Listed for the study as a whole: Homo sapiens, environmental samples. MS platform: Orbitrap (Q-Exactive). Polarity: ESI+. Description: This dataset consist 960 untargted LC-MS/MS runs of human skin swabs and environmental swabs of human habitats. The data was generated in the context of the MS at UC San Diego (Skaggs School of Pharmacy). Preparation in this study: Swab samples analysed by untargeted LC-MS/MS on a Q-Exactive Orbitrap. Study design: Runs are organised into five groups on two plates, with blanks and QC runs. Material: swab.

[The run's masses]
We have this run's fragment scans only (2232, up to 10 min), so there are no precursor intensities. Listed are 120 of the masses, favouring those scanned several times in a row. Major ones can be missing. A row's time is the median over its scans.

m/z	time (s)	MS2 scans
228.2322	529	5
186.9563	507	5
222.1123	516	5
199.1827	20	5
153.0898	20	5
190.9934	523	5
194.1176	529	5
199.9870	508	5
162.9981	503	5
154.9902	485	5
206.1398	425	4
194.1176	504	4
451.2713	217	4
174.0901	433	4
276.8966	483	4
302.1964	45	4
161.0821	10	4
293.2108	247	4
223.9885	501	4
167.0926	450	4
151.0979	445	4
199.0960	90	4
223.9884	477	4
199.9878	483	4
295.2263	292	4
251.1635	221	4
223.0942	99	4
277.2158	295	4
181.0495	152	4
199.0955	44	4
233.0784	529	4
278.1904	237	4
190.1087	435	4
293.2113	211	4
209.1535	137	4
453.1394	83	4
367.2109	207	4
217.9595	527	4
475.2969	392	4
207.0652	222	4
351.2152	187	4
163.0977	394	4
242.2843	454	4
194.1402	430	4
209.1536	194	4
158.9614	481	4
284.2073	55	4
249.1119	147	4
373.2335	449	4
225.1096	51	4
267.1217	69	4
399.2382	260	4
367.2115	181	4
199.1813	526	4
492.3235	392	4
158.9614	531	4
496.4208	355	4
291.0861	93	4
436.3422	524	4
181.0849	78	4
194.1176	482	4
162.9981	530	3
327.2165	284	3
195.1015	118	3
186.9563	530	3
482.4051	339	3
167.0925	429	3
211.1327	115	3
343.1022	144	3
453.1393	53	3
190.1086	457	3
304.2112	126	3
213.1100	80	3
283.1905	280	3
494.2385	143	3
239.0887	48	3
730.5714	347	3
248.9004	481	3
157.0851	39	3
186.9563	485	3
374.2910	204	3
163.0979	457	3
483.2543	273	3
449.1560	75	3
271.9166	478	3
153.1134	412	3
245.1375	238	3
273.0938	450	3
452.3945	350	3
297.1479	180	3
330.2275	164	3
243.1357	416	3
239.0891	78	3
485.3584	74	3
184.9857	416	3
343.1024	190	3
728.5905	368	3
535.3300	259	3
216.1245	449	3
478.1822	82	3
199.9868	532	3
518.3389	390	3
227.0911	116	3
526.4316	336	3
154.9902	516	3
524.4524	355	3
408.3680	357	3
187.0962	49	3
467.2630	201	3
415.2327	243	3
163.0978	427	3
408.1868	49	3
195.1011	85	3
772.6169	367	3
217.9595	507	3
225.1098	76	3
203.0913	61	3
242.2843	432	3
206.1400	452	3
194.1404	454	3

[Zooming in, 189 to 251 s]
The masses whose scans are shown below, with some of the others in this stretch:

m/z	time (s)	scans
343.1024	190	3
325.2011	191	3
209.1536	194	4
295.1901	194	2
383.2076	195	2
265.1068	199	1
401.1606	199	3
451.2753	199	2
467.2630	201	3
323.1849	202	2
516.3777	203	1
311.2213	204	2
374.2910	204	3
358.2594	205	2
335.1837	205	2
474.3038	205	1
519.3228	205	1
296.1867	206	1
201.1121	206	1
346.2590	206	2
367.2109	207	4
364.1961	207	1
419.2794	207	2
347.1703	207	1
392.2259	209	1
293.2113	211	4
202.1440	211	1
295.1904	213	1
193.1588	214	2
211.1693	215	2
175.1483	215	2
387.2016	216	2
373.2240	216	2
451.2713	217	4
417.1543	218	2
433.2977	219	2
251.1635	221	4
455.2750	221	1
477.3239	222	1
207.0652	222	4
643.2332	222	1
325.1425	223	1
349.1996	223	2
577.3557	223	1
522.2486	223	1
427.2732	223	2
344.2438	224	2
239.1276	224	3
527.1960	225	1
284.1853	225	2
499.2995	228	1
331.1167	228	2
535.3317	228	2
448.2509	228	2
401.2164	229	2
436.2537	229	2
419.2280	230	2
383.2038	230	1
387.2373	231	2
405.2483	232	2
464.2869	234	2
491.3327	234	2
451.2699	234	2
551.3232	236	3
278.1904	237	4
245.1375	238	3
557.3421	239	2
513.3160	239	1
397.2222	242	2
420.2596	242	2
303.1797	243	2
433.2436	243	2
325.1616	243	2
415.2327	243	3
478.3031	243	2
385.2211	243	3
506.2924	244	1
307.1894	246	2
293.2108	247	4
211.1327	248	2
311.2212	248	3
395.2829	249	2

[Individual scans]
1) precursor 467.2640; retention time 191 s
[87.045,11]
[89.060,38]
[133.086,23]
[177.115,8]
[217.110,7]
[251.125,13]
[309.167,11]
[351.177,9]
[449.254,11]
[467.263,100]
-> Ion formula probably C23H40NaO8+. A better scan would help confirm this.
Annotated peaks: 87.045 C4H7O2+; 89.060 C4H9O2+; 133.086 C6H13O3+; 251.125 C12H20NaO4+; 309.167 C15H26NaO5+; 351.177 C17H28NaO6+; 449.254 C23H38NaO7+; 467.263 C23H40NaO8+ (precursor)

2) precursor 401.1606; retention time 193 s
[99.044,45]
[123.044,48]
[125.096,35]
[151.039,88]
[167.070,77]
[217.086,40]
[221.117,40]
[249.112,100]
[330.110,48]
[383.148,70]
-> Ion formula probably C22H25O7+. A better scan would help confirm this.
Annotated peaks: 99.044 C5H7O2+; 123.044 C7H7O2+; 151.039 C8H7O3+; 167.070 C9H11O3+; 217.086 C13H13O3+; 221.117 C13H17O3+; 249.112 C14H17O4+; 330.110 C18H18O6+•; 383.148 C22H23O6+

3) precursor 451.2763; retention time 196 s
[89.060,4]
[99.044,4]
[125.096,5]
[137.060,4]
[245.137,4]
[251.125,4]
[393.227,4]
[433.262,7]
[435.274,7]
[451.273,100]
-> By mass alone: 99.044 C5H7O2+, 89.060 C4H9O2+.

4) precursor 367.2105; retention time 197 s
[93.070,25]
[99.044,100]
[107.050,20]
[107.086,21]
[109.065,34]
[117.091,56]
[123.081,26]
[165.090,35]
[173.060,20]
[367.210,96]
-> Ion formula probably C20H31O6+. A better scan would help confirm this.
Annotated peaks: 93.070 C7H9+; 99.044 C5H7O2+; 107.050 C7H7O+; 107.086 C8H11+; 109.065 C7H9O+; 117.091 C6H13O2+; 165.090 C10H13O2+; 173.060 C11H9O2+; 367.210 C20H31O6+ (precursor)

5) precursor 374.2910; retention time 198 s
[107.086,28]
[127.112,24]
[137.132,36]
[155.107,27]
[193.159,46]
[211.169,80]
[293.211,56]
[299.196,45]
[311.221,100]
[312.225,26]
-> Ion formula probably C20H40NO5+. A better scan would help confirm this.
Annotated peaks: 107.086 C8H11+; 127.112 C8H15O+; 137.132 C10H17+; 155.107 C9H15O2+; 193.159 C13H21O+; 211.169 C13H23O2+; 293.211 C18H29O3+; 311.221 C18H31O4+

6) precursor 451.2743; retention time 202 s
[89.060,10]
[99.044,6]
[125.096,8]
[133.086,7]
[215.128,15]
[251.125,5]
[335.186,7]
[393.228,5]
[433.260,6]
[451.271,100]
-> By mass alone: 99.044 C5H7O2+, 89.060 C4H9O2+.

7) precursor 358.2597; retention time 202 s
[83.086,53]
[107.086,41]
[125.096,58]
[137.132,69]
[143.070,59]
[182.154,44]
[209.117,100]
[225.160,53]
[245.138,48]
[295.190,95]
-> Ion formula probably C19H36NO5+. A better scan would help confirm this.
Annotated peaks: 83.086 C6H11+; 107.086 C8H11+; 137.132 C10H17+; 143.070 C7H11O3+; 182.154 C11H20NO+; 245.138 C12H21O5+; 295.190 C17H27O4+

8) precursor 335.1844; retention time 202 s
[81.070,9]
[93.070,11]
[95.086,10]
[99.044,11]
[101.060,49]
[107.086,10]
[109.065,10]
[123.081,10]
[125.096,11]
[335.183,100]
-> Ion formula probably C17H28NaO5+. A better scan would help confirm this.
Annotated peaks: 81.070 C6H9+; 93.070 C7H9+; 95.086 C7H11+; 99.044 C5H7O2+; 101.060 C5H9O2+; 107.086 C8H11+; 109.065 C7H9O+; 335.183 C17H28NaO5+ (precursor)

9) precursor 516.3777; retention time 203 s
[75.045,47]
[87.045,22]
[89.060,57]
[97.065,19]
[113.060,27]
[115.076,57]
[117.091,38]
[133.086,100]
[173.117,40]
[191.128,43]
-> Likely formula C24H50O10 ([M+NH4]+, ion C24H54NO10+).
Annotated peaks: 75.045 C3H7O2+; 87.045 C4H7O2+; 89.060 C4H9O2+; 97.065 C6H9O+; 113.060 C6H9O2+; 115.076 C6H11O2+; 117.091 C6H13O2+; 133.086 C6H13O3+; 173.117 C9H17O3+; 191.128 C9H19O4+

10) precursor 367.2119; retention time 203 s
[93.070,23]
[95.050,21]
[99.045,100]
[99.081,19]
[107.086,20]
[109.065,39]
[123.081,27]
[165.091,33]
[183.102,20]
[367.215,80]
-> Tentative formulas, best first: C20H31O6+ 0.82. If C20H31O6+: fragments: 183.102 C10H15O3+, 165.091 C10H13O2+, 109.065 C7H9O+, 107.086 C8H11+, 99.081 C6H11O+, 99.045 C5H7O2+, 95.050 C6H7O+, 93.070 C7H9+. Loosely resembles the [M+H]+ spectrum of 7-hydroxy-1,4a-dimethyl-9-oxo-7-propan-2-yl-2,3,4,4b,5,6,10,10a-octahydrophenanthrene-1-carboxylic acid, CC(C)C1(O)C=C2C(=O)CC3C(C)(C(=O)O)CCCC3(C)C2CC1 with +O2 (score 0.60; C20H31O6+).

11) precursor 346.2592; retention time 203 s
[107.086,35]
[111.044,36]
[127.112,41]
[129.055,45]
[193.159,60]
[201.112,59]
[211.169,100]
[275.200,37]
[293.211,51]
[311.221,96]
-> Likely formula C18H32O5 ([M+NH4]+, ion C18H36NO5+). A better scan would help confirm this.
Annotated peaks: 107.086 C8H11+; 111.044 C6H7O2+; 127.112 C8H15O+; 129.055 C6H9O3+; 201.112 C10H17O4+; 211.169 C13H23O2+; 275.200 C18H27O2+; 293.211 C18H29O3+; 311.221 C18H31O4+

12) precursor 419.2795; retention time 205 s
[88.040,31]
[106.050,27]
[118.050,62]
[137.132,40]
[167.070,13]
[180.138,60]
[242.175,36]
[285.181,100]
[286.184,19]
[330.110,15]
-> Ion formula probably C25H39O5+. The call may need more than this one scan. Much of the strong signal is not assigned to this ion.

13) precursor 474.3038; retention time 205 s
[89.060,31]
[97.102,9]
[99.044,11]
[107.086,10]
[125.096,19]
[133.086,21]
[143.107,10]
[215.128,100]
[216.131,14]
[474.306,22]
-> By mass alone: 107.086 C8H11+, 99.044 C5H7O2+, 97.102 C7H13+, 89.060 C4H9O2+. Tentative formulas, best first: C24H44NO8+ 0.15.

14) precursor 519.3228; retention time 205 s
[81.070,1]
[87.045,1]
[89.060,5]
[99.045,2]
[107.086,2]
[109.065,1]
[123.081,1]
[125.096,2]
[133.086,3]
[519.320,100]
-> By mass alone: 109.065 C7H9O+, 107.086 C8H11+, 99.045 C5H7O2+, 89.060 C4H9O2+, 87.045 C4H7O2+, 81.070 C6H9+.

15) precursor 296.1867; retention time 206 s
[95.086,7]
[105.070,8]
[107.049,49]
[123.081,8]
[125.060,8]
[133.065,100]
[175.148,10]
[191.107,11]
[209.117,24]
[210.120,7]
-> Ion formula probably C16H26NO4+.
Annotated peaks: 95.086 C7H11+; 105.070 C8H9+; 107.049 C7H7O+; 125.060 C7H9O2+; 133.065 C9H9O+; 175.148 C13H19+; 191.107 C12H15O2+; 209.117 C12H17O3+

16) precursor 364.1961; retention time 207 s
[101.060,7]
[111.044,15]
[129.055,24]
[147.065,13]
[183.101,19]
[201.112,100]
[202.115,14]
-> [M+NH4]+ of C16H26O8; best candidate, uncertain: 6-[4-(5-carboxypentanoyloxy)butoxy]-6-oxohexanoic acid, O=C(O)CCCCC(=O)OCCCCOC(=O)CCCCC(=O)O. Likely class: Carboxylic acids and derivatives.
Candidates for C16H26O8 [M+NH4]+, with the chance of each: 6-[4-(5-carboxypentanoyloxy)butoxy]-6-oxohexanoic acid, O=C(O)CCCCC(=O)OCCCCOC(=O)CCCCC(=O)O, p=0.62; 6-[3-(5-carboxypentanoyloxy)butoxy]-6-oxohexanoic acid, CC(CCOC(=O)CCCCC(=O)O)OC(=O)CCCCC(=O)O, p=0.15; other, p=0.23
Annotated peaks: 101.060 C5H9O2+; 111.044 C6H7O2+; 129.055 C6H9O3+; 147.065 C6H11O4+; 183.101 C10H15O3+; 201.112 C10H17O4+

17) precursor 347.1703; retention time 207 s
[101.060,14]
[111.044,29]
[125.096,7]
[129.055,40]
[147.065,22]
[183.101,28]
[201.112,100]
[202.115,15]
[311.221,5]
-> Elutes with scan 16, and together they fit one molecule, C16H26O8, as [M+NH4]+ there and [M+H]+ here. The ion is then C16H27O8+.
Candidates for C16H26O8 [M+H]+, with the chance of each: 6-[4-(5-carboxypentanoyloxy)butoxy]-6-oxohexanoic acid, O=C(O)CCCCC(=O)OCCCCOC(=O)CCCCC(=O)O, p=0.46; 6-[3-(5-carboxypentanoyloxy)butoxy]-6-oxohexanoic acid, CC(CCOC(=O)CCCCC(=O)O)OC(=O)CCCCC(=O)O, p=0.15; CC(COC(=O)CCCCC(=O)O)COC(=O)CCCCC(=O)O, p=0.05; other, p=0.34
Annotated peaks: 101.060 C5H9O2+; 111.044 C6H7O2+; 129.055 C6H9O3+; 147.065 C6H11O4+; 183.101 C10H15O3+; 201.112 C10H17O4+

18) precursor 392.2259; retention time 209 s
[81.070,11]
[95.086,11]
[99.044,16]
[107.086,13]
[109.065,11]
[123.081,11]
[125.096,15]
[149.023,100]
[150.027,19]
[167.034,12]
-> By mass alone: 109.065 C7H9O+, 107.086 C8H11+, 99.044 C5H7O2+, 95.086 C7H11+, 81.070 C6H9+.

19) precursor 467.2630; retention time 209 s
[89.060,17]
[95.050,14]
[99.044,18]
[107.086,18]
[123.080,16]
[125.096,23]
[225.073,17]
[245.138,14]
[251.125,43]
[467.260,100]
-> Likely formula C23H40O8 ([M+Na]+, ion C23H40NaO8+). A better scan would help confirm this.
Annotated peaks: 89.060 C4H9O2+; 95.050 C6H7O+; 99.044 C5H7O2+; 107.086 C8H11+; 225.073 C9H14NaO5+; 245.138 C12H21O5+; 251.125 C12H20NaO4+; 467.260 C23H40NaO8+ (precursor)

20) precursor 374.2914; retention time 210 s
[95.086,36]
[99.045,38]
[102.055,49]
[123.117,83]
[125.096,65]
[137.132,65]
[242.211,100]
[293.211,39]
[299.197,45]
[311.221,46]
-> Ion formula probably C20H40NO5+. A better scan would help confirm this.
Annotated peaks: 95.086 C7H11+; 99.045 C5H7O2+; 123.117 C9H15+; 137.132 C10H17+; 242.211 C14H28NO2+; 293.211 C18H29O3+; 311.221 C18H31O4+

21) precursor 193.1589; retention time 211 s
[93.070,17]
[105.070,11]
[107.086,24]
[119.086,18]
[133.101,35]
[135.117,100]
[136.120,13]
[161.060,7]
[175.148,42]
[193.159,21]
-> Likely formula C13H20O ([M+H]+, ion C13H21O+).
Candidates for C13H20O [M+H]+, with the chance of each: Ionone, CC(=O)C=CC1C(C)=CCCC1(C)C, p=0.10; 1-(3-methyl-6-prop-1-en-2-ylcyclohex-2-en-1-yl)propan-2-one, C=C(C)C1CCC(C)=CC1CC(C)=O, p=0.05; pseudoionone, CC(=O)C=CC=C(C)CCC=C(C)C, p=0.04; other, p=0.81
Annotated peaks: 93.070 C7H9+; 105.070 C8H9+; 107.086 C8H11+; 119.086 C9H11+; 133.101 C10H13+; 135.117 C10H15+; 175.148 C13H19+; 193.159 C13H21O+ (precursor)

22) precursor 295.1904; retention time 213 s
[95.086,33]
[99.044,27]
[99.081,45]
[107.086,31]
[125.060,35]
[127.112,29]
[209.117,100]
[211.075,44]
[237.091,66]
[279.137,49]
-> Likely formula C17H26O4 ([M+H]+, ion C17H27O4+).
Annotated peaks: 95.086 C7H11+; 99.044 C5H7O2+; 99.081 C6H11O+; 107.086 C8H11+; 125.060 C7H9O2+; 127.112 C8H15O+; 209.117 C12H17O3+

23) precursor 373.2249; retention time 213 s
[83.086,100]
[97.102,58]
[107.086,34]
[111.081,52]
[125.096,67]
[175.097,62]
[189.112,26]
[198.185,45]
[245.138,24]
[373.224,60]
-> By mass alone: 111.081 C7H11O+, 107.086 C8H11+, 97.102 C7H13+, 83.086 C6H11+.

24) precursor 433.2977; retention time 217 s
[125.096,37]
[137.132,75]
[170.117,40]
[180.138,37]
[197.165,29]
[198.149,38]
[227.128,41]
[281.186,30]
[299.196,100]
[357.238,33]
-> By mass alone: 137.132 C10H17+.

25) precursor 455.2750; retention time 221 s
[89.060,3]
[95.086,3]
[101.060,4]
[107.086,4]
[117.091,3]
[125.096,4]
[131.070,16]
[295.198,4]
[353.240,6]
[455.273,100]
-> By mass alone: 117.091 C6H13O2+, 107.086 C8H11+, 101.060 C5H9O2+, 95.086 C7H11+, 89.060 C4H9O2+. Tentative formulas, best first: C23H39N2O7+ 0.38.

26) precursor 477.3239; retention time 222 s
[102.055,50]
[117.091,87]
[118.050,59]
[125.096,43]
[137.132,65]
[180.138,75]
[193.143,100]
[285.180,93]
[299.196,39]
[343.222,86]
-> By mass alone: 137.132 C10H17+, 118.050 C4H8NO3+, 117.091 C6H13O2+, 102.055 C4H8NO2+.

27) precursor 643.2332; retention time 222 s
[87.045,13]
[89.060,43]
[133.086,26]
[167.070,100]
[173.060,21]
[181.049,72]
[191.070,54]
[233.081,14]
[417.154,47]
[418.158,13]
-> By mass alone: 89.060 C4H9O2+, 87.045 C4H7O2+. Tentative formulas, best first: C40H35O8+ 0.40.

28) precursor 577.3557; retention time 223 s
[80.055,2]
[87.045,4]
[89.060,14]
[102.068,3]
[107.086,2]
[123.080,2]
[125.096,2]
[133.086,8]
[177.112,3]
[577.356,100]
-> Ion formula probably C40H46N2Na+. This ion alone may not settle the call.

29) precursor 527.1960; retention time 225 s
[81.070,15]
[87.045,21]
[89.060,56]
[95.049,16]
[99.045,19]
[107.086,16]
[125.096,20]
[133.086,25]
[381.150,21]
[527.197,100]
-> By mass alone: 133.086 C6H13O3+, 107.086 C8H11+, 99.045 C5H7O2+, 95.049 C6H7O+, 89.060 C4H9O2+, 87.045 C4H7O2+, 81.070 C6H9+.

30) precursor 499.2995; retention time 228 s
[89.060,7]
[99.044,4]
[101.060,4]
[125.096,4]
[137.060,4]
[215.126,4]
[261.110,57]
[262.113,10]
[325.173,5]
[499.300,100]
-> By mass alone: 101.060 C5H9O2+, 99.044 C5H7O2+, 89.060 C4H9O2+.

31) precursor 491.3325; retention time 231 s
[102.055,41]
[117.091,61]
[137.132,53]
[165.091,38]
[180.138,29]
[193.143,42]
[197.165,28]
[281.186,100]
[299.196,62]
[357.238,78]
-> By mass alone: 137.132 C10H17+, 117.091 C6H13O2+, 102.055 C4H8NO2+.

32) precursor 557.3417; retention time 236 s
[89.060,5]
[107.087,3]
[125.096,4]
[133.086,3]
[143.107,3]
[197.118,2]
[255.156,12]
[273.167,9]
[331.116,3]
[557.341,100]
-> By mass alone: 89.060 C4H9O2+.

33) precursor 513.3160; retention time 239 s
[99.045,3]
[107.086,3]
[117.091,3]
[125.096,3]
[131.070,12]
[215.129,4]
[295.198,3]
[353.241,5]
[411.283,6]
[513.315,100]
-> By mass alone: 117.091 C6H13O2+, 107.086 C8H11+, 99.045 C5H7O2+. Tentative formulas, best first: C26H45N2O8+ 0.27.

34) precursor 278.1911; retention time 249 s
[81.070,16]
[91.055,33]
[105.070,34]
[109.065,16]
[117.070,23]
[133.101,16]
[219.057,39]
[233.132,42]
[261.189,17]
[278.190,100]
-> The ion is C20H24N+.
Annotated peaks: 81.070 C6H9+; 91.055 C7H7+; 105.070 C8H9+; 117.070 C9H9+; 133.101 C10H13+; 233.132 C18H17+; 278.190 C20H24N+ (precursor)

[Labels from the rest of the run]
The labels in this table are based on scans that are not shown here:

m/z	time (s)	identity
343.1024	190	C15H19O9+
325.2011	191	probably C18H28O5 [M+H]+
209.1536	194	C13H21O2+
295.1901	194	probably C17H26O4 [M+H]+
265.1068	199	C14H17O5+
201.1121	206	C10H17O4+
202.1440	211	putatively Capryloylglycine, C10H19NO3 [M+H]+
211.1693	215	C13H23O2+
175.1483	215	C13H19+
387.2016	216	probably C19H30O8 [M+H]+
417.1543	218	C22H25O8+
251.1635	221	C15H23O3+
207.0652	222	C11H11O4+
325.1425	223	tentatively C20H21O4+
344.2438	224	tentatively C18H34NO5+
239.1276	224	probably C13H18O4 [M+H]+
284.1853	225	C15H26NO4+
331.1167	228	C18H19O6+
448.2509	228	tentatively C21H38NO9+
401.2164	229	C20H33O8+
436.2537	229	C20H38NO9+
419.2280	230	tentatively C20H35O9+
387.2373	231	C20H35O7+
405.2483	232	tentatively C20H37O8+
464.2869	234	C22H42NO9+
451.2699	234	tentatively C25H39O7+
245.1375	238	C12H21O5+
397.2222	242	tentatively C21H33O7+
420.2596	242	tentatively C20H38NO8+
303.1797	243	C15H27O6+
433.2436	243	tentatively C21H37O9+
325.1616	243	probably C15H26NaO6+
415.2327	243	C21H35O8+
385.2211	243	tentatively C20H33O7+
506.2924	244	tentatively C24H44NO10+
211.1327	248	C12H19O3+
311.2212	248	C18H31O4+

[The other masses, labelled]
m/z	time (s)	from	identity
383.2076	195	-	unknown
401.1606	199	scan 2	tentatively C22H25O7+
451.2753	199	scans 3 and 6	unknown
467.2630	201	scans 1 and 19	probably C23H40O8 [M+Na]+
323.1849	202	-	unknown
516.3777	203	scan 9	probably C24H50O10 [M+NH4]+
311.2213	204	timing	probably [M+H-H2O]+ of the molecule that gives 346.2590 (C18H32O5)
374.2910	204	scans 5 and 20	tentatively C20H40NO5+
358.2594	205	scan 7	tentatively C19H36NO5+
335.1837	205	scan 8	tentatively C17H28NaO5+
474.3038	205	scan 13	unknown
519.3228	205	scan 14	unknown
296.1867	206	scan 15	tentatively C16H26NO4+
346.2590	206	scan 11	probably C18H32O5 [M+NH4]+
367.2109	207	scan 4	tentatively C20H31O6+
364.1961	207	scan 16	tentatively 6-[4-(5-carboxypentanoyloxy)butoxy]-6-oxohexanoic acid, C16H26O8 [M+NH4]+, usually a lab contaminant
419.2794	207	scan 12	tentatively C25H39O5+ (the spectrum may be mixed)
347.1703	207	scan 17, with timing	probably [M+H]+ of the molecule that gives 364.1961 (C16H26O8), usually a lab contaminant
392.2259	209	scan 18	unknown
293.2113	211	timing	probably [M+H-2H2O]+ of the molecule that gives 346.2590 (C18H32O5)
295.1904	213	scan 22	probably C17H26O4 [M+H]+
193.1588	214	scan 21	probably C13H20O [M+H]+
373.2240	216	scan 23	unknown
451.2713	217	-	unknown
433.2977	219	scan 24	unknown
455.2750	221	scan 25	unknown
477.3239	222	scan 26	unknown
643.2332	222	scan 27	unknown
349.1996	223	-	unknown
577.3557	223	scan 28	tentatively C40H46N2Na+
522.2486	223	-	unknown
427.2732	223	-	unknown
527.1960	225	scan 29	unknown
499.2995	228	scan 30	unknown
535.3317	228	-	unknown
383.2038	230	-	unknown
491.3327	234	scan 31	unknown
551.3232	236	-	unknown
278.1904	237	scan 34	C20H24N+
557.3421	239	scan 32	unknown
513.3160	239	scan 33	unknown
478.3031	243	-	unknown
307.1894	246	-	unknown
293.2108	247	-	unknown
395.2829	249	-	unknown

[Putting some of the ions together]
- At 206 s, 3 masses probably come from one molecule, C18H32O5: 346.2590 [M+NH4]+, 311.2213 [M+H-H2O]+ and 293.2113 [M+H-2H2O]+.
- At 207 s, 2 masses probably come from one molecule, tentatively 6-[4-(5-carboxypentanoyloxy)butoxy]-6-oxohexanoic acid (C16H26O8), usually a lab contaminant: 364.1961 [M+NH4]+ and 347.1703 [M+H]+.